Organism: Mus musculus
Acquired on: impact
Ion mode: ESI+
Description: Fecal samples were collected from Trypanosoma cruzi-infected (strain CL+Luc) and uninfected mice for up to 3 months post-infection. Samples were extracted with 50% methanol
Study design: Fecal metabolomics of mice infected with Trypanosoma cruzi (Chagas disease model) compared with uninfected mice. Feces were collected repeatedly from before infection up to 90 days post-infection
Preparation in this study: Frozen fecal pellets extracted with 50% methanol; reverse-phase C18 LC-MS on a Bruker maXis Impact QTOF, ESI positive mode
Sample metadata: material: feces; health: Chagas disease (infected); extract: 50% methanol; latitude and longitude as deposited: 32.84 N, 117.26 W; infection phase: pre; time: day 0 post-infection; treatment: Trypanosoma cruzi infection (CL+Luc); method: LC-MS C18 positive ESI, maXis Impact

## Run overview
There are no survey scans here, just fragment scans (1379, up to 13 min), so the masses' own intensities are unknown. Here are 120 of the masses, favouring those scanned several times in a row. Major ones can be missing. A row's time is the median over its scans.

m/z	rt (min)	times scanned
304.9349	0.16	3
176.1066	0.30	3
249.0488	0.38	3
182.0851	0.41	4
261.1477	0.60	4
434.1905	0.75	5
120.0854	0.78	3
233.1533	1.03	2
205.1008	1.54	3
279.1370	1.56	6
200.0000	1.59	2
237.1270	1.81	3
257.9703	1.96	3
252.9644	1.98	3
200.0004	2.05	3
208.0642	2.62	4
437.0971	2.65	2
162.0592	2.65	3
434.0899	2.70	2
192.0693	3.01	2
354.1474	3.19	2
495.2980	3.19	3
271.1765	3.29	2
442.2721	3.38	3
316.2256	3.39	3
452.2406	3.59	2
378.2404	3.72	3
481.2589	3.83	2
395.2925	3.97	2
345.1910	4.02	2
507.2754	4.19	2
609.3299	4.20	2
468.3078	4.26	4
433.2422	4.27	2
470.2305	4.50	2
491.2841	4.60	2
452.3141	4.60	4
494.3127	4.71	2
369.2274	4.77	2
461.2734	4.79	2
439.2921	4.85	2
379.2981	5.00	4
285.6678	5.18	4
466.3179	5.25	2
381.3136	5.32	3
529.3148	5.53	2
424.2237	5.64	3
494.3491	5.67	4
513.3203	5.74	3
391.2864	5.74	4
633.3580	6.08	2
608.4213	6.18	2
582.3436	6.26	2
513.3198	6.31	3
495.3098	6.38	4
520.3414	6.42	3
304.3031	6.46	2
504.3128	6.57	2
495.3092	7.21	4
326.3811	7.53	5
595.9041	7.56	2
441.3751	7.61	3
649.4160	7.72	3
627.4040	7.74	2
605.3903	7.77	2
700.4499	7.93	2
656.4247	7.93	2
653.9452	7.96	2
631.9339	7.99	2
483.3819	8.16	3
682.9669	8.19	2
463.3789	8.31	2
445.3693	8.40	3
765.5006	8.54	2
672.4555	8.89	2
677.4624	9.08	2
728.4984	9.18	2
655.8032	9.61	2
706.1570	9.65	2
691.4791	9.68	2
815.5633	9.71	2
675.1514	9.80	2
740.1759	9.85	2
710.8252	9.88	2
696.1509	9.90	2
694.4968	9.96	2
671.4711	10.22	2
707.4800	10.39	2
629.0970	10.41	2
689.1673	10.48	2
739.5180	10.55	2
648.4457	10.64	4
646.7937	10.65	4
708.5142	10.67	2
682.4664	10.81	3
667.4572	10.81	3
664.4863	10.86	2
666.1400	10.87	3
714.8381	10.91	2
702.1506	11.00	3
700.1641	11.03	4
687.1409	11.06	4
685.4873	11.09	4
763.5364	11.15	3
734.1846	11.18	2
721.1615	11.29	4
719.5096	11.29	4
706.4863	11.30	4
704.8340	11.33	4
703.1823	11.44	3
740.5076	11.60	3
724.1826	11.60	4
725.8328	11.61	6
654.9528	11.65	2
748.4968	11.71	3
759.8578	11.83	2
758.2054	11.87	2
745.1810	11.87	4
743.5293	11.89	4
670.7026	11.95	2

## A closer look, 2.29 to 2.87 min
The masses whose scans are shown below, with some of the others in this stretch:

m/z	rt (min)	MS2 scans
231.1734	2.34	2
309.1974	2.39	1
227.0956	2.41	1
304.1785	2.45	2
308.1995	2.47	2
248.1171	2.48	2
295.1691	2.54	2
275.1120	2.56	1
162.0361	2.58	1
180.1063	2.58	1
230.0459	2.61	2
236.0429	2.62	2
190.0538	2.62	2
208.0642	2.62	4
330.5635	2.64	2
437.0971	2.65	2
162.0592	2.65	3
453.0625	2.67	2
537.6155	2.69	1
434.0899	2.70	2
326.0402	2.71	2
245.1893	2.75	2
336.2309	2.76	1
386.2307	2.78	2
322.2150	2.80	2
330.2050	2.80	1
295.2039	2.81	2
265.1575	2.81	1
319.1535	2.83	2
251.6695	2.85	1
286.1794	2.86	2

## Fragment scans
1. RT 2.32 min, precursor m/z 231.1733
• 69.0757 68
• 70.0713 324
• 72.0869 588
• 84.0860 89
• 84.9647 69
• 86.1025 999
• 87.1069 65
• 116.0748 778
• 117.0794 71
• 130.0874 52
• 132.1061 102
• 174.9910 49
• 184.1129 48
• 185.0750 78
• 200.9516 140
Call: Best ion formula, uncertain: C11H23N2O3+. This scan alone may not settle the call. Much of the strong signal is not assigned to this ion.

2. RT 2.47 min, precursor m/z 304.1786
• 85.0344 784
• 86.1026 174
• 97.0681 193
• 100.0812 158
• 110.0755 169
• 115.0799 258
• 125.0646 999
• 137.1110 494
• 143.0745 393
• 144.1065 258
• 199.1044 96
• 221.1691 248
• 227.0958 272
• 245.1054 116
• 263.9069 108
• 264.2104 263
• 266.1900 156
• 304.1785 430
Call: The ion is C14H26NO6+. Much of the strong signal is not assigned to this ion.

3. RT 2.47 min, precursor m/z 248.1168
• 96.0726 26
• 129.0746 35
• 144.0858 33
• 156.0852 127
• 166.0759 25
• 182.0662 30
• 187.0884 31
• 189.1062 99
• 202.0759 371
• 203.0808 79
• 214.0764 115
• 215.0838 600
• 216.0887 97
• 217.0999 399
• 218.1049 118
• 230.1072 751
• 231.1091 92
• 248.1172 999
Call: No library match. No formula scored well. Mass differences fit H2O to 230.1072, C2H6O to 202.0759.

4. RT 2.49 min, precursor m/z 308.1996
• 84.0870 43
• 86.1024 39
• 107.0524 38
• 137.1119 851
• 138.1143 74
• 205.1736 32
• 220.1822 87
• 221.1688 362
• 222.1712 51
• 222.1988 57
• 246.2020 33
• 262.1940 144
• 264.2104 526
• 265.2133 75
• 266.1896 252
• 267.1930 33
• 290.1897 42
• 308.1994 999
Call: Best ion formula, uncertain: C16H26N3O3+. This scan alone may not settle the call.

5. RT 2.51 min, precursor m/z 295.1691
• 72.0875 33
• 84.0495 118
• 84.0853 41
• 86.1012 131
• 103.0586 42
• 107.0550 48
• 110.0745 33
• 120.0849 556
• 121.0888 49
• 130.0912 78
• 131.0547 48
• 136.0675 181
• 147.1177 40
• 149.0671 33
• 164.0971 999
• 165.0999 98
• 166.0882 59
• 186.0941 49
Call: Best ion formula, uncertain: C15H23N2O4+. This scan alone may not settle the call. Much of the strong signal is not assigned to this ion.

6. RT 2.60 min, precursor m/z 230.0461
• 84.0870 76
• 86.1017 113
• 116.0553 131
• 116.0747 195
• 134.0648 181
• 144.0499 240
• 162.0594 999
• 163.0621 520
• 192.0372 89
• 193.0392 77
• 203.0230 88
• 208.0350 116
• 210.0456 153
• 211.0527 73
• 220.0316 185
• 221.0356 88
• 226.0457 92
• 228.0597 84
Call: Ion C7H13NNaO4S+, likely [M+Na]+ of C7H13NO4S; structure open. Likely class: Carboxylic acids and derivatives. Another ion of the same compound would help confirm this.
Peak assignments: 162.0594 = C6H12NO2S+ (loss of CHNaO2); 144.0499 = C6H10NOS+ (loss of CH3NaO3); 134.0648 = C5H12NOS+ (loss of C2HNaO3)

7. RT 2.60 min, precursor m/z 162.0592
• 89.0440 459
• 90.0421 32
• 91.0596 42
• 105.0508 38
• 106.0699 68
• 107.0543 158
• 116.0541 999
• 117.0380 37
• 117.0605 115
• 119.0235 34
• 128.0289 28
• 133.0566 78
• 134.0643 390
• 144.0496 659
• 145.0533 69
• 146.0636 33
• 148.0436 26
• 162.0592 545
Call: Best ion formula, uncertain: C6H12NO2S+. This scan alone may not settle the call.
Peak assignments: 162.0592 = C6H12NO2S+ precursor; 144.0496 = C6H10NOS+ (loss of H2O); 134.0643 = C5H12NOS+ (loss of CO); 116.0541 = C5H10NS+ (loss of CH2O2); 107.0543 = C4H11OS+ (loss of C2HNO); 106.0699 = C4H12NS+ (loss of C2O2); 91.0596 = C4H11S+ (loss of C2HNO2); 89.0440 = C4H9S+ (loss of C2H3NO2)

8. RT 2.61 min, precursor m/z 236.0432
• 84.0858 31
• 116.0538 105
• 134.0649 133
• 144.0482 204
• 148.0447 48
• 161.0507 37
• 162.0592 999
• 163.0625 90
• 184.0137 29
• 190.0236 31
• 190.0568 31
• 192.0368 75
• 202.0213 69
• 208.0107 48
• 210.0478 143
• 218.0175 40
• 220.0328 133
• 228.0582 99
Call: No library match. Formula candidates: C8H14NO3S2+, score 0.11.

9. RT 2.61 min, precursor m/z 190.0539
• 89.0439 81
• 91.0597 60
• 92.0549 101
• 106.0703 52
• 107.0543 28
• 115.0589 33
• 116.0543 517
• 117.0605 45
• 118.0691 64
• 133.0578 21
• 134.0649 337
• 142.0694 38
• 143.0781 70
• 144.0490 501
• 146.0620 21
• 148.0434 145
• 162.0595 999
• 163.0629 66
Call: Elutes with scan 6, and the two masses fit one molecule, C7H13NO4S, as [M+Na]+ there and [M+H-H2O]+ here. From this scan alone: Reads as metal adduct ion.

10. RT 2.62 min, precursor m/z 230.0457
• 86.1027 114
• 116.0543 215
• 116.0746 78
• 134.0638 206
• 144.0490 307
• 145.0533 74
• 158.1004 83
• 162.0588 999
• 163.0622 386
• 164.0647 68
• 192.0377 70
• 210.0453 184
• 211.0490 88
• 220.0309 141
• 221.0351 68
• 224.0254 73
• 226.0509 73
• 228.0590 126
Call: Best ion formula, uncertain: C10H9NNaO4+. Another ion of the same compound would help confirm this. Much of the strong signal is not assigned to this ion.

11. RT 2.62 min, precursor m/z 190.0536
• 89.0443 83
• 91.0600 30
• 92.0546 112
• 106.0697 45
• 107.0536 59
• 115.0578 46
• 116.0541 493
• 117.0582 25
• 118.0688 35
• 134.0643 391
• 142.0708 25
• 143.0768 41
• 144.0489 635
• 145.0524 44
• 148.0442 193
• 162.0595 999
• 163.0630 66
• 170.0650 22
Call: Appears at about the same time as scan 6, and together they fit one molecule, C7H13NO4S, as [M+Na]+ there and [M+H-H2O]+ here. Without that clue: Reads as metal adduct ion.

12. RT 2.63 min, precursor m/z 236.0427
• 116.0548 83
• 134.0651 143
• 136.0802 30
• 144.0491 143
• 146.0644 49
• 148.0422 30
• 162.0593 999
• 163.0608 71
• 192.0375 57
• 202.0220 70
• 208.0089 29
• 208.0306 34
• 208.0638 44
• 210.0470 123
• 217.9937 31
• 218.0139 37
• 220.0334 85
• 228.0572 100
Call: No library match. Formula candidates: C8H14NO3S2+, score 0.19.

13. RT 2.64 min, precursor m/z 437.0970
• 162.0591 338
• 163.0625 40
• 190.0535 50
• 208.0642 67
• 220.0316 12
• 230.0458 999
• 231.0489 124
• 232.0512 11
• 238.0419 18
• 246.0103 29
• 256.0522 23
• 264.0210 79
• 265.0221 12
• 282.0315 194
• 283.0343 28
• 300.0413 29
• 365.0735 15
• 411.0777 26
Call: Best ion formula, uncertain: C20H18N2NaO8+.

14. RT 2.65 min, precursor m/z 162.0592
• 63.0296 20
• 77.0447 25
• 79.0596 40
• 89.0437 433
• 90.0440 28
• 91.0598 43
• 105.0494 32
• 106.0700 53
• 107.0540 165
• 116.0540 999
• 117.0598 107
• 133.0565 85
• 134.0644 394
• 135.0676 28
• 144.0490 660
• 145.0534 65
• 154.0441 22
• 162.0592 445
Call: Best ion formula, uncertain: C6H12NO2S+. This scan alone may not settle the call.
Peak assignments: 162.0592 = C6H12NO2S+ precursor; 144.0490 = C6H10NOS+ (loss of H2O); 134.0644 = C5H12NOS+ (loss of CO); 116.0540 = C5H10NS+ (loss of CH2O2); 107.0540 = C4H11OS+ (loss of C2HNO); 106.0700 = C4H12NS+ (loss of C2O2); 89.0437 = C4H9S+ (loss of C2H3NO2)

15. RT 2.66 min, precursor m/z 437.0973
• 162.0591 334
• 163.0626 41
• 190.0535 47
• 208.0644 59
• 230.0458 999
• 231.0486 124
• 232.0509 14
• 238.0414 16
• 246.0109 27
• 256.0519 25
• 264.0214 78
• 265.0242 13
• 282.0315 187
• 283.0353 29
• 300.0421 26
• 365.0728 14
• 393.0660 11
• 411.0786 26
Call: Best ion formula, uncertain: C20H18N2NaO8+.

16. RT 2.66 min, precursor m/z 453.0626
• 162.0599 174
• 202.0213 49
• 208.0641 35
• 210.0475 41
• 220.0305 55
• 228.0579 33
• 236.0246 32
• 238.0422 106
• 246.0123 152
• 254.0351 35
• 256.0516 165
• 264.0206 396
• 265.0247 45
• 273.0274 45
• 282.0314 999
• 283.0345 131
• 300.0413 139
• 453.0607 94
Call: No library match. Formula candidates: C18H17N2O10S+, score 0.24.

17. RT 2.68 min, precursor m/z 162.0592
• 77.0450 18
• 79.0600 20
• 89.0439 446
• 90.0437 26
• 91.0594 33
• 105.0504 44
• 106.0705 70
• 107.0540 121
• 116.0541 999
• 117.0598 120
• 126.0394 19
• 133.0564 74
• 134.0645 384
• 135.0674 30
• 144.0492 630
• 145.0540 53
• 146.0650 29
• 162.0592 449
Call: Best ion formula, uncertain: C6H12NO2S+. This scan alone may not settle the call.
Peak assignments: 162.0592 = C6H12NO2S+ precursor; 144.0492 = C6H10NOS+ (loss of H2O); 134.0645 = C5H12NOS+ (loss of CO); 116.0541 = C5H10NS+ (loss of CH2O2); 107.0540 = C4H11OS+ (loss of C2HNO); 106.0705 = C4H12NS+ (loss of C2O2); 89.0439 = C4H9S+ (loss of C2H3NO2)

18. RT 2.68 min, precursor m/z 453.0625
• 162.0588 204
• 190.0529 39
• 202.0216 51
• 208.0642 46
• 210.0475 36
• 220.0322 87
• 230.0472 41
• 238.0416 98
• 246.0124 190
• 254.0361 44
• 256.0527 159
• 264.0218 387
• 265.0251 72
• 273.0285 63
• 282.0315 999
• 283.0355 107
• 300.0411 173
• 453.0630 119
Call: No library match. Formula candidates: C18H17N2O10S+, score 0.25.

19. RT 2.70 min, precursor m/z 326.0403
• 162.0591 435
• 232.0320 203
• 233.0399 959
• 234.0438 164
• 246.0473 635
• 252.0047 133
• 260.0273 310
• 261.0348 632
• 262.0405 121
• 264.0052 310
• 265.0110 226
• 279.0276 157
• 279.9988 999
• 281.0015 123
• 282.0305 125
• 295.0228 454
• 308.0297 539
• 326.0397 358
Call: The ion is C11H12N5O3S2+.
Peak assignments: 326.0397 = C11H12N5O3S2+ precursor; 308.0297 = C11H10N5O2S2+ (loss of H2O)

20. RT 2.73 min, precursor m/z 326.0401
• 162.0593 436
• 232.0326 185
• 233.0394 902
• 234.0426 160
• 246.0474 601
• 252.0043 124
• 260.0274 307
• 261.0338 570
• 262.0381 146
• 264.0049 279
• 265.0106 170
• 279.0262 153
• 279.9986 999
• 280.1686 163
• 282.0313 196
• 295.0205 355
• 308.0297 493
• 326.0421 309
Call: Likely Urothion, CSc1c(C(O)CO)sc2nc3nc(N)[nH]c(=O)c3nc12 (C11H11N5O3S2, [M+H]+).
Chance of each structure for C11H11N5O3S2 [M+H]+: Urothion, CSc1c(C(O)CO)sc2nc3nc(N)[nH]c(=O)c3nc12 0.80; other 0.20
Peak assignments: 326.0421 = C11H12N5O3S2+ precursor; 308.0297 = C11H10N5O2S2+ (loss of H2O); 279.9986 = C9H6N5O2S2+ (loss of C2H6O)

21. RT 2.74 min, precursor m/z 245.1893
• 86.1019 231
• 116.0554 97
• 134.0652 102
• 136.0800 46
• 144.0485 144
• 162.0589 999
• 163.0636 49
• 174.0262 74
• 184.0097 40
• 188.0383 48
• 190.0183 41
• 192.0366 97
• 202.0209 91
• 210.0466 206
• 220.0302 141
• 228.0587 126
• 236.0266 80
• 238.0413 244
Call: Best ion formula, uncertain: C12H25N2O3+. This scan alone may not settle the call. Much of the strong signal is not assigned to this ion.

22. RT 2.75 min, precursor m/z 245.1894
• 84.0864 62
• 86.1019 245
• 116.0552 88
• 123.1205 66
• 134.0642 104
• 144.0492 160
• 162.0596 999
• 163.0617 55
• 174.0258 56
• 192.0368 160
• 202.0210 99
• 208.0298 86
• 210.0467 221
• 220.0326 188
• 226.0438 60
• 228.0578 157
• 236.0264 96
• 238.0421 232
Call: Best ion formula, uncertain: C12H25N2O3+. This scan alone may not settle the call. Much of the strong signal is not assigned to this ion.

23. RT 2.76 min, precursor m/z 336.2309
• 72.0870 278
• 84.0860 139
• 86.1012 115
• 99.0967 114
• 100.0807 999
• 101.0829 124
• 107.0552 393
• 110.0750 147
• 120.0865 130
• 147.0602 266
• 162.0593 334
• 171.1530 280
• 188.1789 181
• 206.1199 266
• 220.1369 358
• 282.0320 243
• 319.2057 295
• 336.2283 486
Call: Best ion formula, uncertain: C18H30N3O3+. This scan alone may not settle the call. Much of the strong signal is not assigned to this ion.

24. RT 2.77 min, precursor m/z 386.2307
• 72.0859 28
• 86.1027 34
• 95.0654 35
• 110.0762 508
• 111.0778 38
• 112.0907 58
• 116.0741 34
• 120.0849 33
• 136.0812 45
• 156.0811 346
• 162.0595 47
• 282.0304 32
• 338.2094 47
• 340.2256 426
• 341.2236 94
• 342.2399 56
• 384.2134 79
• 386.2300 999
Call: Best ion formula, uncertain: C18H32N3O6+. This scan alone may not settle the call.
Peak assignments: 386.2300 = C18H32N3O6+ precursor; 342.2399 = C17H32N3O4+ (loss of CO2); 340.2256 = C17H30N3O4+ (loss of CH2O2); 338.2094 = C17H28N3O4+ (loss of CH4O2); 156.0811 = C11H10N+

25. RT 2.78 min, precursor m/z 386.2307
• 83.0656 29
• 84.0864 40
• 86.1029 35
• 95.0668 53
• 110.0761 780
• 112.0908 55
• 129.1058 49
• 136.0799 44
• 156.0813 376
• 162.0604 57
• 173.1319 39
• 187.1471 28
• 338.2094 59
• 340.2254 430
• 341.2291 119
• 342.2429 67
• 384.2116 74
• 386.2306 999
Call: Best ion formula, uncertain: C18H32N3O6+. This scan alone may not settle the call.

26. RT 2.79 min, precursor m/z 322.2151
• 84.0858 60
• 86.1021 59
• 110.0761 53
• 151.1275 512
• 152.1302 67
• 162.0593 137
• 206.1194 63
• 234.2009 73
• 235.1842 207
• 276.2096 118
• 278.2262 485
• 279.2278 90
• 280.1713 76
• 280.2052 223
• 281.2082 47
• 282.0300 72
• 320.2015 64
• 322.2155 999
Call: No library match. No formula scored well. Mass differences fit C2H2O to 280.2052, CO2 to 278.2262, CH2O2 to 276.2096.

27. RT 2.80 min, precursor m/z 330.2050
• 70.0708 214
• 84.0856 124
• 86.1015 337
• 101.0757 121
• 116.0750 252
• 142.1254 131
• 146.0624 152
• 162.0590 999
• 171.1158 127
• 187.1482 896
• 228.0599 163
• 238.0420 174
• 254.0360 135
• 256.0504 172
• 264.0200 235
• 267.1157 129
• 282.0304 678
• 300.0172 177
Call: Best ion formula, uncertain: C15H28N3O5+. This scan alone may not settle the call. Much of the strong signal is not assigned to this ion.

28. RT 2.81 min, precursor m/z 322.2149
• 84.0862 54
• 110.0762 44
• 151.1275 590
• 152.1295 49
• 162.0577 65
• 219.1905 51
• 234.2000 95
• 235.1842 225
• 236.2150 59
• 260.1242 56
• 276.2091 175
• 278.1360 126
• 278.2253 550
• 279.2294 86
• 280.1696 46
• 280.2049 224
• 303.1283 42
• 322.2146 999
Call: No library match. No formula scored well. Mass differences fit C2H2O to 280.2049, CO2 to 278.2253, CH2O2 to 276.2091.

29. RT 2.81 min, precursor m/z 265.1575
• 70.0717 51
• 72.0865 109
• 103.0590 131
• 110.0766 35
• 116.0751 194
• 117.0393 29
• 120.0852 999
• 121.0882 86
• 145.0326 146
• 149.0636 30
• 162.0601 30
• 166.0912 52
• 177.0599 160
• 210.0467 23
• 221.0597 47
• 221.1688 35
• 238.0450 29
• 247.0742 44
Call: Ion C14H21N2O3+, likely [M+H]+ of C14H20N2O3; structure open. Much of the strong signal is not assigned to this ion.

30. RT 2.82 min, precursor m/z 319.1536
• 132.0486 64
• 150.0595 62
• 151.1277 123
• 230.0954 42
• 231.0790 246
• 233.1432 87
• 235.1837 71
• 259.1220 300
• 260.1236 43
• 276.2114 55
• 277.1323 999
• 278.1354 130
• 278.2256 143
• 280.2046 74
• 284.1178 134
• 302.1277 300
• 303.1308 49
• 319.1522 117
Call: Best ion formula, uncertain: C14H19N6O3+. This scan alone may not settle the call.
Peak assignments: 319.1522 = C14H19N6O3+ precursor; 302.1277 = C14H16N5O3+ (loss of NH3); 284.1178 = C14H14N5O2+ (loss of H2O + NH3); 277.1323 = C13H17N4O3+ (loss of CH2N2); 259.1220 = C13H15N4O2+ (loss of CH4N2O); 233.1432 = C12H17N4O+ (loss of C2H2N2O2); 231.0790 = C12H11N2O3+ (loss of C2H8N4); 230.0954 = C12H12N3O2+ (loss of C2H7N3O)

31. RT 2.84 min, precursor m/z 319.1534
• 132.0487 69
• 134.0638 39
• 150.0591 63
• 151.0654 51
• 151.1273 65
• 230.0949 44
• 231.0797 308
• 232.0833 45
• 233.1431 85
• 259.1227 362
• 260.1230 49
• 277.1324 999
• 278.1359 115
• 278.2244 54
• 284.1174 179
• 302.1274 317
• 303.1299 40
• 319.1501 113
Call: Best ion formula, uncertain: C14H19N6O3+. This scan alone may not settle the call.
Peak assignments: 319.1501 = C14H19N6O3+ precursor; 302.1274 = C14H16N5O3+ (loss of NH3); 284.1174 = C14H14N5O2+ (loss of H2O + NH3); 277.1324 = C13H17N4O3+ (loss of CH2N2); 259.1227 = C13H15N4O2+ (loss of CH4N2O); 233.1431 = C12H17N4O+ (loss of C2H2N2O2); 231.0797 = C12H11N2O3+ (loss of C2H8N4); 230.0949 = C12H12N3O2+ (loss of C2H7N3O)

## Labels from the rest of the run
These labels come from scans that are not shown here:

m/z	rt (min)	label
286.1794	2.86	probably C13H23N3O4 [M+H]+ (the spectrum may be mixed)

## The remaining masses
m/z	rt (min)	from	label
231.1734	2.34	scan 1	tentatively C11H23N2O3+ (the spectrum may be mixed)
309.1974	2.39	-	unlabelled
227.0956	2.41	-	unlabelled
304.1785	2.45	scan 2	probably C14H26NO6+ (the spectrum may be mixed)
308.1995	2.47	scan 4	tentatively C16H26N3O3+
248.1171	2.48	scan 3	unlabelled
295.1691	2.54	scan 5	tentatively C15H23N2O4+ (the spectrum may be mixed)
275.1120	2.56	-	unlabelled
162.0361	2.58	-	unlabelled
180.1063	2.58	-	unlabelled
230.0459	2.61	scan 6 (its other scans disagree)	probably C7H13NO4S [M+Na]+
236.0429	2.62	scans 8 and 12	unlabelled
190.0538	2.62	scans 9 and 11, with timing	probably [M+H-H2O]+ of the molecule that gives 230.0459 (C7H13NO4S)
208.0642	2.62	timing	probably [M+H]+ of the molecule that gives 230.0459 (C7H13NO4S)
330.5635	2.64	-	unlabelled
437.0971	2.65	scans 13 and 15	tentatively C20H18N2NaO8+
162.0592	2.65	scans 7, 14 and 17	tentatively C6H12NO2S+
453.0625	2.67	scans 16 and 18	unlabelled
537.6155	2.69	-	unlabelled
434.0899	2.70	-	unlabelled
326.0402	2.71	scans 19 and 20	likely Urothion, C11H11N5O3S2 [M+H]+
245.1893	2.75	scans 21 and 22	tentatively C12H25N2O3+ (the spectrum may be mixed)
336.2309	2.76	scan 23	tentatively C18H30N3O3+ (the spectrum may be mixed)
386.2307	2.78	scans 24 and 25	tentatively C18H32N3O6+
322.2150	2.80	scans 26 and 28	unlabelled
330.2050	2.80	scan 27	tentatively C15H28N3O5+ (the spectrum may be mixed)
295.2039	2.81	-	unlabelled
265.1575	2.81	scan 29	probably C14H20N2O3 [M+H]+ (the spectrum may be mixed)
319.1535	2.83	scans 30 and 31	tentatively C14H19N6O3+
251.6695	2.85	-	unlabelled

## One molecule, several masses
- At 2.61 min, 3 masses probably come from one molecule, C7H13NO4S: 230.0459 [M+Na]+, 208.0642 [M+H]+ and 190.0538 [M+H-H2O]+.